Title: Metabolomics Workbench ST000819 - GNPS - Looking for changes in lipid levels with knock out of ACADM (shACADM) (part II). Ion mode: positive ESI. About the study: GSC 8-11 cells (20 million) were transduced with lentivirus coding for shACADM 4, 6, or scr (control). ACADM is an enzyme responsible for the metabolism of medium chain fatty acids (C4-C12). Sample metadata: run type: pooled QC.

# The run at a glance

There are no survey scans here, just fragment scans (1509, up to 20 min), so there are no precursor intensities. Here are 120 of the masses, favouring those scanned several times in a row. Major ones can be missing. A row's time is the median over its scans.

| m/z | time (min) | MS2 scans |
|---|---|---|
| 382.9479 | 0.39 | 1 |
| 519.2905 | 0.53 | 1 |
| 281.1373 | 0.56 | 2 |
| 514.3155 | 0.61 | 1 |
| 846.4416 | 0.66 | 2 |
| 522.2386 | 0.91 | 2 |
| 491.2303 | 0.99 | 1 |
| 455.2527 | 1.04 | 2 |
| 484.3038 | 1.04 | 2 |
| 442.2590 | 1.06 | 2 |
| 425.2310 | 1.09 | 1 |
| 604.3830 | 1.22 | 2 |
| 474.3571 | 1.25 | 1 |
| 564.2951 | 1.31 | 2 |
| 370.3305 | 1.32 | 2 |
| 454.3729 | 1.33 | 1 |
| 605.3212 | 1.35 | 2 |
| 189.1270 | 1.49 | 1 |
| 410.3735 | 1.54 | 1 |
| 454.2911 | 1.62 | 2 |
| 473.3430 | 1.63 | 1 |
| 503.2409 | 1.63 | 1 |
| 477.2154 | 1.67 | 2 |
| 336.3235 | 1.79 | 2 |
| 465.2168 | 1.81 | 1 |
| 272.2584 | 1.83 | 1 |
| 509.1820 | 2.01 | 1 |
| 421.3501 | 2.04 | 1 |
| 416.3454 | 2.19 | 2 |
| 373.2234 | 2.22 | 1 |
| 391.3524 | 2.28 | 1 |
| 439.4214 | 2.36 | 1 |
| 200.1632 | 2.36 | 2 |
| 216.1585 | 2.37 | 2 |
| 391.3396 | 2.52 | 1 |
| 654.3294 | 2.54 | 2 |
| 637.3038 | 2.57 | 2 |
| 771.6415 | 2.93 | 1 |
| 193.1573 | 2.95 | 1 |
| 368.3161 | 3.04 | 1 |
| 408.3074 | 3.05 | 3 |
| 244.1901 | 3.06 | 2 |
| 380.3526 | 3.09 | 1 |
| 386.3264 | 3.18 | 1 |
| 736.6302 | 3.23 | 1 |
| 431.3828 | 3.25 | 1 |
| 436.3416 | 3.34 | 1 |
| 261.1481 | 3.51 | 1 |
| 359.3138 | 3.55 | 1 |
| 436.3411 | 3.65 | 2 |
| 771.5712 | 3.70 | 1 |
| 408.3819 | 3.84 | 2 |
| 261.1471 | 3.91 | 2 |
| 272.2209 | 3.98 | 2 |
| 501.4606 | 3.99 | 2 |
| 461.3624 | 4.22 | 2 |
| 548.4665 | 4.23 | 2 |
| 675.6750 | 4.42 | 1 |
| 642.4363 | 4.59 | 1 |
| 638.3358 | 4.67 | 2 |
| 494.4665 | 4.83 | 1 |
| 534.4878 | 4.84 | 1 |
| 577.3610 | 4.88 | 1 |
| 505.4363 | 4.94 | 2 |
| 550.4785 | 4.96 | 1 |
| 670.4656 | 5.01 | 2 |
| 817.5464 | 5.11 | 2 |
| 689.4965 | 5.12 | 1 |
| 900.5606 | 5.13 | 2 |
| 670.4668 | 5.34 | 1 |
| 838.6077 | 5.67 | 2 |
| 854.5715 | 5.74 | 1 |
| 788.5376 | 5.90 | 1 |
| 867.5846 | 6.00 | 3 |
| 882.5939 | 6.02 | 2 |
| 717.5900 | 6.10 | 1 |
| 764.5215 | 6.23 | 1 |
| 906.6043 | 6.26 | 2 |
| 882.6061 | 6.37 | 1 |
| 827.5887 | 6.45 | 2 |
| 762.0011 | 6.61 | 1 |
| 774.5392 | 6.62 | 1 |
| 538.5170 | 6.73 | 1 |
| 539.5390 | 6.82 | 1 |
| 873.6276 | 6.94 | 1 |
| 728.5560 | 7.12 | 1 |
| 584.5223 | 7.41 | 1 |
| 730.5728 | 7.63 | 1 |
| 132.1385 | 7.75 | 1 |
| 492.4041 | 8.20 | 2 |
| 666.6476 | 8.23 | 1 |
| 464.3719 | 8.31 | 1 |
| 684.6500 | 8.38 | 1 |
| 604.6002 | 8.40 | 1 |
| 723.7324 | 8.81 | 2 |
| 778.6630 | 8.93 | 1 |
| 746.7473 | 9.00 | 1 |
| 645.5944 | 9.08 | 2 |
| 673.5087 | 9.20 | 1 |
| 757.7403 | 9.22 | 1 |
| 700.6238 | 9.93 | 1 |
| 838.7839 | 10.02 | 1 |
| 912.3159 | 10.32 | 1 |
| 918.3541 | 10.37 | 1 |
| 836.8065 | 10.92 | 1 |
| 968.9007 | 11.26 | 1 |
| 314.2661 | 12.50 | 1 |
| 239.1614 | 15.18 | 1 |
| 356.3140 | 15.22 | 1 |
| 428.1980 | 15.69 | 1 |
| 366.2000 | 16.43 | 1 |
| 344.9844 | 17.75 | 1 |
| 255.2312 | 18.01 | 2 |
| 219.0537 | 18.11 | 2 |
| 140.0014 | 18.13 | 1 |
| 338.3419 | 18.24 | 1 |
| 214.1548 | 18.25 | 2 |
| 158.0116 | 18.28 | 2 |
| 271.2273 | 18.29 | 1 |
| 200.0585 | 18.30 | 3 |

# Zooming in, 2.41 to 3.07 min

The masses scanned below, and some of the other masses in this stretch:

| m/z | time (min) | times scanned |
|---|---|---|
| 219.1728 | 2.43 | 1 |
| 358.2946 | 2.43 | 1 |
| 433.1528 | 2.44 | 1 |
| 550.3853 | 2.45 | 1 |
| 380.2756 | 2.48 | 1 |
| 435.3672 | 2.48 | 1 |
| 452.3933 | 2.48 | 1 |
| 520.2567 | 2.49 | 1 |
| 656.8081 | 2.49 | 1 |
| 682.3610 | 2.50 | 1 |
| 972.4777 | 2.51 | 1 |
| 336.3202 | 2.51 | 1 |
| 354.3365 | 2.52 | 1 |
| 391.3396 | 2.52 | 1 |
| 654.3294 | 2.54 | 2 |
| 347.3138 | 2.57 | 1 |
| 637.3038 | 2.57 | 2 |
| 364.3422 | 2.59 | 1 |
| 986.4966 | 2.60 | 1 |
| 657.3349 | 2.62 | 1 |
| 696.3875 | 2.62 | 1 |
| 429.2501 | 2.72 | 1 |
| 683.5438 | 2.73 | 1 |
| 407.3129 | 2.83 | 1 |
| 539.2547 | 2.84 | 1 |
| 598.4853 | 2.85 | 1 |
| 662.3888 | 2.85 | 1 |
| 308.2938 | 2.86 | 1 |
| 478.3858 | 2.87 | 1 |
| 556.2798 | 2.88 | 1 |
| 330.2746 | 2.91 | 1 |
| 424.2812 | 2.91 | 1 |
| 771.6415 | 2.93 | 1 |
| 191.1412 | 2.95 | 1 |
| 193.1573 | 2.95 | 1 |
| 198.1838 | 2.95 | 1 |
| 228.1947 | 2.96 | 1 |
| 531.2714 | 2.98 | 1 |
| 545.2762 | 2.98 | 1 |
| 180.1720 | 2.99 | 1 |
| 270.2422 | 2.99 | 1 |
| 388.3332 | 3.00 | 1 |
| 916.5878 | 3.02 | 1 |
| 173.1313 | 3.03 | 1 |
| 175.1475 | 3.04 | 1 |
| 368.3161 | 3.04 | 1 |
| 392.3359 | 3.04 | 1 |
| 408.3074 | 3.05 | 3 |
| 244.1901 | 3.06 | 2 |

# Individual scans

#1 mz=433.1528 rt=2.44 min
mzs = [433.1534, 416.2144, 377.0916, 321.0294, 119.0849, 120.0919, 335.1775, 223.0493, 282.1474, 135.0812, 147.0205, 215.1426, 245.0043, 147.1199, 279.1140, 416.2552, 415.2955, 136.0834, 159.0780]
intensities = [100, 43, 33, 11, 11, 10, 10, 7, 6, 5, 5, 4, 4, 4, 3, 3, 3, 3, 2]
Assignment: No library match. No confident formula. Losses from the precursor: C4H8 to 377.0916, H3PO4 to 335.1775. Low-mass fragments fit 135.0812 C9H11O+.

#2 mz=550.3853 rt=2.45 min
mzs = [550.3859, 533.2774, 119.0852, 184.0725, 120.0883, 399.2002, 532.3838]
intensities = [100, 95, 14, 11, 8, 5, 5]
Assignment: Composition C28H57NO7P+; not identified further.

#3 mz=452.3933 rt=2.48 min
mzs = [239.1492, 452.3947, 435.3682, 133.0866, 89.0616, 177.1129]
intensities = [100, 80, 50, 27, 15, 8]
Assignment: Ion C24H54NO6+, likely [M+NH4]+ of C24H50O6; structure open. Estimated probability 0.98. Class: Organooxygen compounds.
Annotated peaks: 239.1492 = C10H23O6+; 435.3682 = C24H51O6+ (loss of NH3); 452.3947 = C24H54NO6+ (precursor)
Possible structures for C24H50O6 [M+NH4]+ (probability): CCCCCCCCCCCCCCOCCOCCOCCOCCOCCO, p=43%; CCCCCCCCCCCCC(C)OCCOCCOCCOCCOCCO (in silico), p=5%; none of these, p=52%

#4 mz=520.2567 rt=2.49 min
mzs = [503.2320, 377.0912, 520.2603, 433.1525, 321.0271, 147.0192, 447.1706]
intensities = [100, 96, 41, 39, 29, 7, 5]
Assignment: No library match. Ranked ion formulas (unconfirmed): C33H34N3O3+, score 0.20. Losses from the precursor: NH3 to 503.2320.

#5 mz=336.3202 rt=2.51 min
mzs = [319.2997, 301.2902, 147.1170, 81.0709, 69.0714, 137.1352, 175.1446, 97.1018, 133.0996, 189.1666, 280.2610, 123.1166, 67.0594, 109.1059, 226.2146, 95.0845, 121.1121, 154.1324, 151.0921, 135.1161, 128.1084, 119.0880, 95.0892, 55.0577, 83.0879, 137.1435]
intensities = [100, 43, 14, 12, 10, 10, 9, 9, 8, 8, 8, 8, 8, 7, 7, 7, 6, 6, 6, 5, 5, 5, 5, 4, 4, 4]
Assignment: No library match. No confident formula. Low-mass fragments fit 123.1166 C9H15+, 97.1018 C7H13+, 81.0709 C6H9+.

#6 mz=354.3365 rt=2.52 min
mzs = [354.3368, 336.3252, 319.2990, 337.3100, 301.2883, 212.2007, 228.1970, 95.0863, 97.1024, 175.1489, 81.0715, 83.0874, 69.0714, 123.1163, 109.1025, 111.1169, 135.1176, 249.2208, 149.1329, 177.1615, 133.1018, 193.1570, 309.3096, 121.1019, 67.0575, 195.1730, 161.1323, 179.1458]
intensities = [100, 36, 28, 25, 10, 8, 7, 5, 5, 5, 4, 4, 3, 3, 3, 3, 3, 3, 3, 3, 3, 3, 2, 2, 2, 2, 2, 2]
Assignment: Composition C22H44NO2+; not identified further. Estimated probability 1.00.
Annotated peaks: 95.0863 = C7H11+; 97.1024 = C7H13+; 111.1169 = C8H15+; 121.1019 = C9H13+; 123.1163 = C9H15+; 133.1018 = C10H13+; 135.1176 = C10H15+; 149.1329 = C11H17+; 161.1323 = C12H17+; 175.1489 = C13H19+; 193.1570 = C13H21O+; 195.1730 = C13H23O+; 212.2007 = C13H26NO+; 228.1970 = C13H26NO2+; 301.2883 = C22H37+ (loss of 2 H2O + NH3); 319.2990 = C22H39O+ (loss of H2O + NH3); 336.3252 = C22H42NO+ (loss of H2O); 337.3100 = C22H41O2+ (loss of NH3); 354.3368 = C22H44NO2+ (precursor)

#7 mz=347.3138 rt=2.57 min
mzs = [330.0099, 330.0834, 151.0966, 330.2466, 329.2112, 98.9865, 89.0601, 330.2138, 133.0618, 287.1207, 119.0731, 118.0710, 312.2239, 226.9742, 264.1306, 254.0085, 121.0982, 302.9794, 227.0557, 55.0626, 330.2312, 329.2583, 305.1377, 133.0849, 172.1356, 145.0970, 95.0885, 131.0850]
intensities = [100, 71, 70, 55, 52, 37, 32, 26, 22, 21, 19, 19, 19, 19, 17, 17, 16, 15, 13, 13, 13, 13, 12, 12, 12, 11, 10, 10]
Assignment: Composition C20H43O4+; not identified further. This scan alone may not settle the call.

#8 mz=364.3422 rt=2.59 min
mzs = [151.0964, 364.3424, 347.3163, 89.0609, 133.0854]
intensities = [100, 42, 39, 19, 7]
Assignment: Likely 2-[2-(2-tetradecoxyethoxy)ethoxy]ethanol, CCCCCCCCCCCCCCOCCOCCOCCO or a close isomer (C20H42O4, [M+NH4]+). Estimated probability 0.72. Class: Organooxygen compounds.
Annotated peaks: 151.0964 = C6H15O4+; 347.3163 = C20H43O4+ (loss of NH3); 364.3424 = C20H46NO4+ (precursor)

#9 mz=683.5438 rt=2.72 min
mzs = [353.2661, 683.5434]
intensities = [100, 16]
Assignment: Best ion formula, uncertain: C38H76NaO8+. Estimated probability 0.81.

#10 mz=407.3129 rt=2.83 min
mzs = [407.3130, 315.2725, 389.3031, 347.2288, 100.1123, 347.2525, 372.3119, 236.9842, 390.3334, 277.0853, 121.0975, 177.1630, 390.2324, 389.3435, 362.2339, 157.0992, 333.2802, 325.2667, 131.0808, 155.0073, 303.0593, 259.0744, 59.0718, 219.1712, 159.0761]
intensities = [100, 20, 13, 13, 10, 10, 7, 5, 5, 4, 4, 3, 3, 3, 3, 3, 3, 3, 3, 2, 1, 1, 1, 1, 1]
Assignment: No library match. Ranked ion formulas (unconfirmed): C21H39N6O2+, score 0.45. Losses from the precursor: H2O to 389.3031. Low-mass fragments fit 131.0808 C5H11N2O2+, 100.1123 C6H14N+.

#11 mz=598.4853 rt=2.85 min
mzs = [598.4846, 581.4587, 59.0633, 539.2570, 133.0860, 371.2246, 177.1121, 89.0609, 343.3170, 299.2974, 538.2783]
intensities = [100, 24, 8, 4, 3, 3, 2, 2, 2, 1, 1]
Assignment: Ion C31H68NO9+, likely [M+NH4]+ of C31H64O9; structure open. Estimated probability 0.98. Class: Organooxygen compounds.
Annotated peaks: 371.2246 = C16H35O9+; 581.4587 = C31H65O9+ (loss of NH3); 598.4846 = C31H68NO9+ (precursor)
Possible structures for C31H64O9 [M+NH4]+ (probability): CCCCCCCCCCCCCCCOCCOCCOCCOCCOCCOCCOCCOCCO, p=49%; CC(C)CCCC(C)CCCC(C)CCOCCOCCOCCOCCOCCOCCOCCOCCO, p=5%; none of these, p=46%

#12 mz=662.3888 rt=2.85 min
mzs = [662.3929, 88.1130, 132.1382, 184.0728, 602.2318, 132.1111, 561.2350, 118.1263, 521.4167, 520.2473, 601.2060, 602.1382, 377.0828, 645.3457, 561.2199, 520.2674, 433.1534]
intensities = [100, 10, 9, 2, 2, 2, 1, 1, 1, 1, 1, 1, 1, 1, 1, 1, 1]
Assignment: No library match. No confident formula. Low-mass fragments fit 132.1382 C7H18NO+, 88.1130 C5H14N+.

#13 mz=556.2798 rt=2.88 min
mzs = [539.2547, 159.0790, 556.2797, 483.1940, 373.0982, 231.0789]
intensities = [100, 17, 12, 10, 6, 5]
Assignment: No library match. Ranked ion formulas (unconfirmed): C33H38N3O5+, score 0.38; C30H39FN3O6+, score 0.15. Losses from the precursor: NH3 to 539.2547.

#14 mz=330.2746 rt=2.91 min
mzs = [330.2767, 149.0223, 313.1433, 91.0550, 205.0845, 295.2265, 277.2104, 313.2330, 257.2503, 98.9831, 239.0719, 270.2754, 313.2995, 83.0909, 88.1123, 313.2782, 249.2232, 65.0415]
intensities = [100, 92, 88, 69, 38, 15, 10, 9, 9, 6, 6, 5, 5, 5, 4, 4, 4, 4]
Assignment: Best ion formula, uncertain: C20H37NNaO+. This ion alone may not settle the call.

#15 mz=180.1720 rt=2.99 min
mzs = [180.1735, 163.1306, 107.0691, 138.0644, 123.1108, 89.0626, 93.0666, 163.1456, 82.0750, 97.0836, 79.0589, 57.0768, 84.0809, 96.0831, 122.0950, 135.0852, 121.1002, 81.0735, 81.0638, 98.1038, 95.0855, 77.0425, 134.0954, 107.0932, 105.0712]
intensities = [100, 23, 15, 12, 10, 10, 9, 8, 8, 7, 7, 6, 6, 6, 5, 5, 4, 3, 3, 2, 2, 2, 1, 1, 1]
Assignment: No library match. No confident formula. Losses from the precursor: NH3 to 163.1456.

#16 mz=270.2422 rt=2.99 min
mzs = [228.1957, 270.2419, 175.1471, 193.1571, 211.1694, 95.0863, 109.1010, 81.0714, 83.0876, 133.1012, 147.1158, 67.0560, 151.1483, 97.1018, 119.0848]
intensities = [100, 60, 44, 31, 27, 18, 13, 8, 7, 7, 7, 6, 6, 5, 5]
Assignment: Composition C16H32NO2+; not identified further. Estimated probability 0.98.
Annotated peaks: 95.0863 = C7H11+; 97.1018 = C7H13+; 109.1010 = C8H13+; 119.0848 = C9H11+; 133.1012 = C10H13+; 147.1158 = C11H15+; 151.1483 = C11H19+; 175.1471 = C13H19+; 193.1571 = C13H21O+; 211.1694 = C13H23O2+ (loss of C3H9N); 228.1957 = C13H26NO2+ (loss of C3H6); 270.2419 = C16H32NO2+ (precursor)

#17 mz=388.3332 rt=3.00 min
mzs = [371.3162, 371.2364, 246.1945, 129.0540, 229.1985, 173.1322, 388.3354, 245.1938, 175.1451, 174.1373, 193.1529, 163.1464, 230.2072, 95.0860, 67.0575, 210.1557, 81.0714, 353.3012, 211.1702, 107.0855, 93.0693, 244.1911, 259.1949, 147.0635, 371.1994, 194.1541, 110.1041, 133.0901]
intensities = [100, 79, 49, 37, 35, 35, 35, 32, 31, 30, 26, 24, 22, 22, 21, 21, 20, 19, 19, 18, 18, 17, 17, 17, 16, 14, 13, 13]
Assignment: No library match. No confident formula. Low-mass fragments fit 173.1322 C13H17+, 107.0855 C8H11+, 95.0860 C7H11+.

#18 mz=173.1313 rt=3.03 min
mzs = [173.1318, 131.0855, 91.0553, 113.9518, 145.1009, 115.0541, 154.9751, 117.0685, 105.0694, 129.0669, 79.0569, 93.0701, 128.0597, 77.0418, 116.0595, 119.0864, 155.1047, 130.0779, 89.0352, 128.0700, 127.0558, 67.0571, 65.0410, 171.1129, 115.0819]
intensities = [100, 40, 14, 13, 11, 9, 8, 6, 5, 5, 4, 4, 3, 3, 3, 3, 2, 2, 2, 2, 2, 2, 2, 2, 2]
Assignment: Composition C13H17+; not identified further. Estimated probability 0.91.
Annotated peaks: 91.0553 = C7H7+ (loss of C6H10); 93.0701 = C7H9+ (loss of C6H8); 105.0694 = C8H9+ (loss of C5H8); 115.0541 = C9H7+ (loss of C4H10); 117.0685 = C9H9+ (loss of C4H8); 119.0864 = C9H11+ (loss of C4H6); 131.0855 = C10H11+ (loss of C3H6); 145.1009 = C11H13+ (loss of C2H4); 173.1318 = C13H17+ (precursor)

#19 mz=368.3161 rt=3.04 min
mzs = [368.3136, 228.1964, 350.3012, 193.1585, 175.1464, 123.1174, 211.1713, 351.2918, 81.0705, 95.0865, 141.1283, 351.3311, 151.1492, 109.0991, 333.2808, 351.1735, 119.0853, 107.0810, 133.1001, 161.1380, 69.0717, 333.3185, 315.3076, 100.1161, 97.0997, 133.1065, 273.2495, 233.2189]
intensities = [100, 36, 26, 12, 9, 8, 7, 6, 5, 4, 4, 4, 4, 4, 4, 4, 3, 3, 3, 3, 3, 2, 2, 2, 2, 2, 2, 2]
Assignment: Composition C22H42NO3+; not identified further. Estimated probability 0.98.
Annotated peaks: 81.0705 = C6H9+; 95.0865 = C7H11+; 97.0997 = C7H13+; 119.0853 = C9H11+; 123.1174 = C9H15+; 133.1001 = C10H13+; 141.1283 = C9H17O+; 151.1492 = C11H19+; 193.1585 = C13H21O+; 228.1964 = C13H26NO2+; 333.2808 = C22H37O2+ (loss of H2O + NH3); 351.2918 = C22H39O3+ (loss of NH3); 368.3136 = C22H42NO3+ (precursor)

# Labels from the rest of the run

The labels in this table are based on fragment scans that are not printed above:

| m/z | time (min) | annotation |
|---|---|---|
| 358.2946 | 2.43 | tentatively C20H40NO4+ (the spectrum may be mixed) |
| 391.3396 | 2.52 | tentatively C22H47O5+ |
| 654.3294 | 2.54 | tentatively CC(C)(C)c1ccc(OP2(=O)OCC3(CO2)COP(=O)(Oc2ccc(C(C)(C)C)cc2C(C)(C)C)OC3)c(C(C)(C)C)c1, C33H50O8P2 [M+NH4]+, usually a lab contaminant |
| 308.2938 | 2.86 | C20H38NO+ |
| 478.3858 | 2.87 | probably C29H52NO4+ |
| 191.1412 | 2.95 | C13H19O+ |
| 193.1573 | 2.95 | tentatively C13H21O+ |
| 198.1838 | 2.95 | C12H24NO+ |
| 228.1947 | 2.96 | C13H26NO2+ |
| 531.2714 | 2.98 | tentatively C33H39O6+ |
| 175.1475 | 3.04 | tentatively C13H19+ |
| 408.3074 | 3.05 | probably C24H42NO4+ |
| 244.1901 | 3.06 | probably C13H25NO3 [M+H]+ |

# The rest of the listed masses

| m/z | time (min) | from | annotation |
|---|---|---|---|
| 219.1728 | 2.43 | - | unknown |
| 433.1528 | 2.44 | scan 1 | unknown |
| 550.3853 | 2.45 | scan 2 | probably C28H57NO7P+ |
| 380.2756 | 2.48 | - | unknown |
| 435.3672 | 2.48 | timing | probably [M+H]+ of the molecule that gives 452.3933 (C24H50O6), in a PEG-type series, so probably a contaminant |
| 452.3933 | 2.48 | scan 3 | probably C24H50O6 [M+NH4]+, in a PEG-type series, so probably a contaminant |
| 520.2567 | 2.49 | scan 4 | unknown |
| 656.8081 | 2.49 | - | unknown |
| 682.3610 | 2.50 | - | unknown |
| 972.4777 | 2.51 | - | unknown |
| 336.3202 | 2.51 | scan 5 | unknown |
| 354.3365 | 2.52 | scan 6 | C22H44NO2+ |
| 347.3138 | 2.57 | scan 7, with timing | probably [M+H]+ of the molecule that gives 364.3422 (likely 2-[2-(2-tetradecoxyethoxy)ethoxy]ethanol or an isomer), usually a lab contaminant |
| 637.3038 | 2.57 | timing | probably [M+H]+ of the molecule that gives 654.3294 (C33H50O8P2), usually a lab contaminant |
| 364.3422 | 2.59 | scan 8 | likely 2-[2-(2-tetradecoxyethoxy)ethoxy]ethanol or an isomer, C20H42O4 [M+NH4]+, usually a lab contaminant |
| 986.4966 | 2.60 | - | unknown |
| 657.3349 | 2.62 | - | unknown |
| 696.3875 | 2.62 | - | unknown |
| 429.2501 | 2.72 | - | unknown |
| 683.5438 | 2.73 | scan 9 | tentatively C38H76NaO8+ |
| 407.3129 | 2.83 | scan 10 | unknown |
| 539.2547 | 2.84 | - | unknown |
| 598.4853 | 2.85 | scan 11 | probably C31H64O9 [M+NH4]+ |
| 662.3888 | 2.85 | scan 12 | unknown |
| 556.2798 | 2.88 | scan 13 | unknown |
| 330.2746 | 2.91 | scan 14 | tentatively C20H37NNaO+ |
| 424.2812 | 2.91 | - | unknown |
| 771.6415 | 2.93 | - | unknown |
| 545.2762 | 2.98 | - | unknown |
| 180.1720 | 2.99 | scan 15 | unknown |
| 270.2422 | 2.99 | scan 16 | C16H32NO2+ |
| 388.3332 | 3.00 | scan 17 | unknown |
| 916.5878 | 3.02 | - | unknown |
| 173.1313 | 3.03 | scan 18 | C13H17+ |
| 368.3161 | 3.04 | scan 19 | C22H42NO3+ |
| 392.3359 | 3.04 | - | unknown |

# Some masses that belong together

- At 2.48 min, 2 masses probably come from one molecule, C24H50O6, in a PEG-type series, so probably a contaminant: 452.3933 [M+NH4]+ and 435.3672 [M+H]+.
- At 2.54 min, 2 masses probably come from one molecule, tentatively CC(C)(C)c1ccc(OP2(=O)OCC3(CO2)COP(=O)(Oc2ccc(C(C)(C)C)cc2C(C)(C)C)OC3)c(C(C)(C)C)c1 (C33H50O8P2), usually a lab contaminant: 654.3294 [M+NH4]+ and 637.3038 [M+H]+.
- At 2.59 min, 2 masses probably come from one molecule, likely 2-[2-(2-tetradecoxyethoxy)ethoxy]ethanol or an isomer (C20H42O4), usually a lab contaminant: 364.3422 [M+NH4]+ and 347.3138 [M+H]+.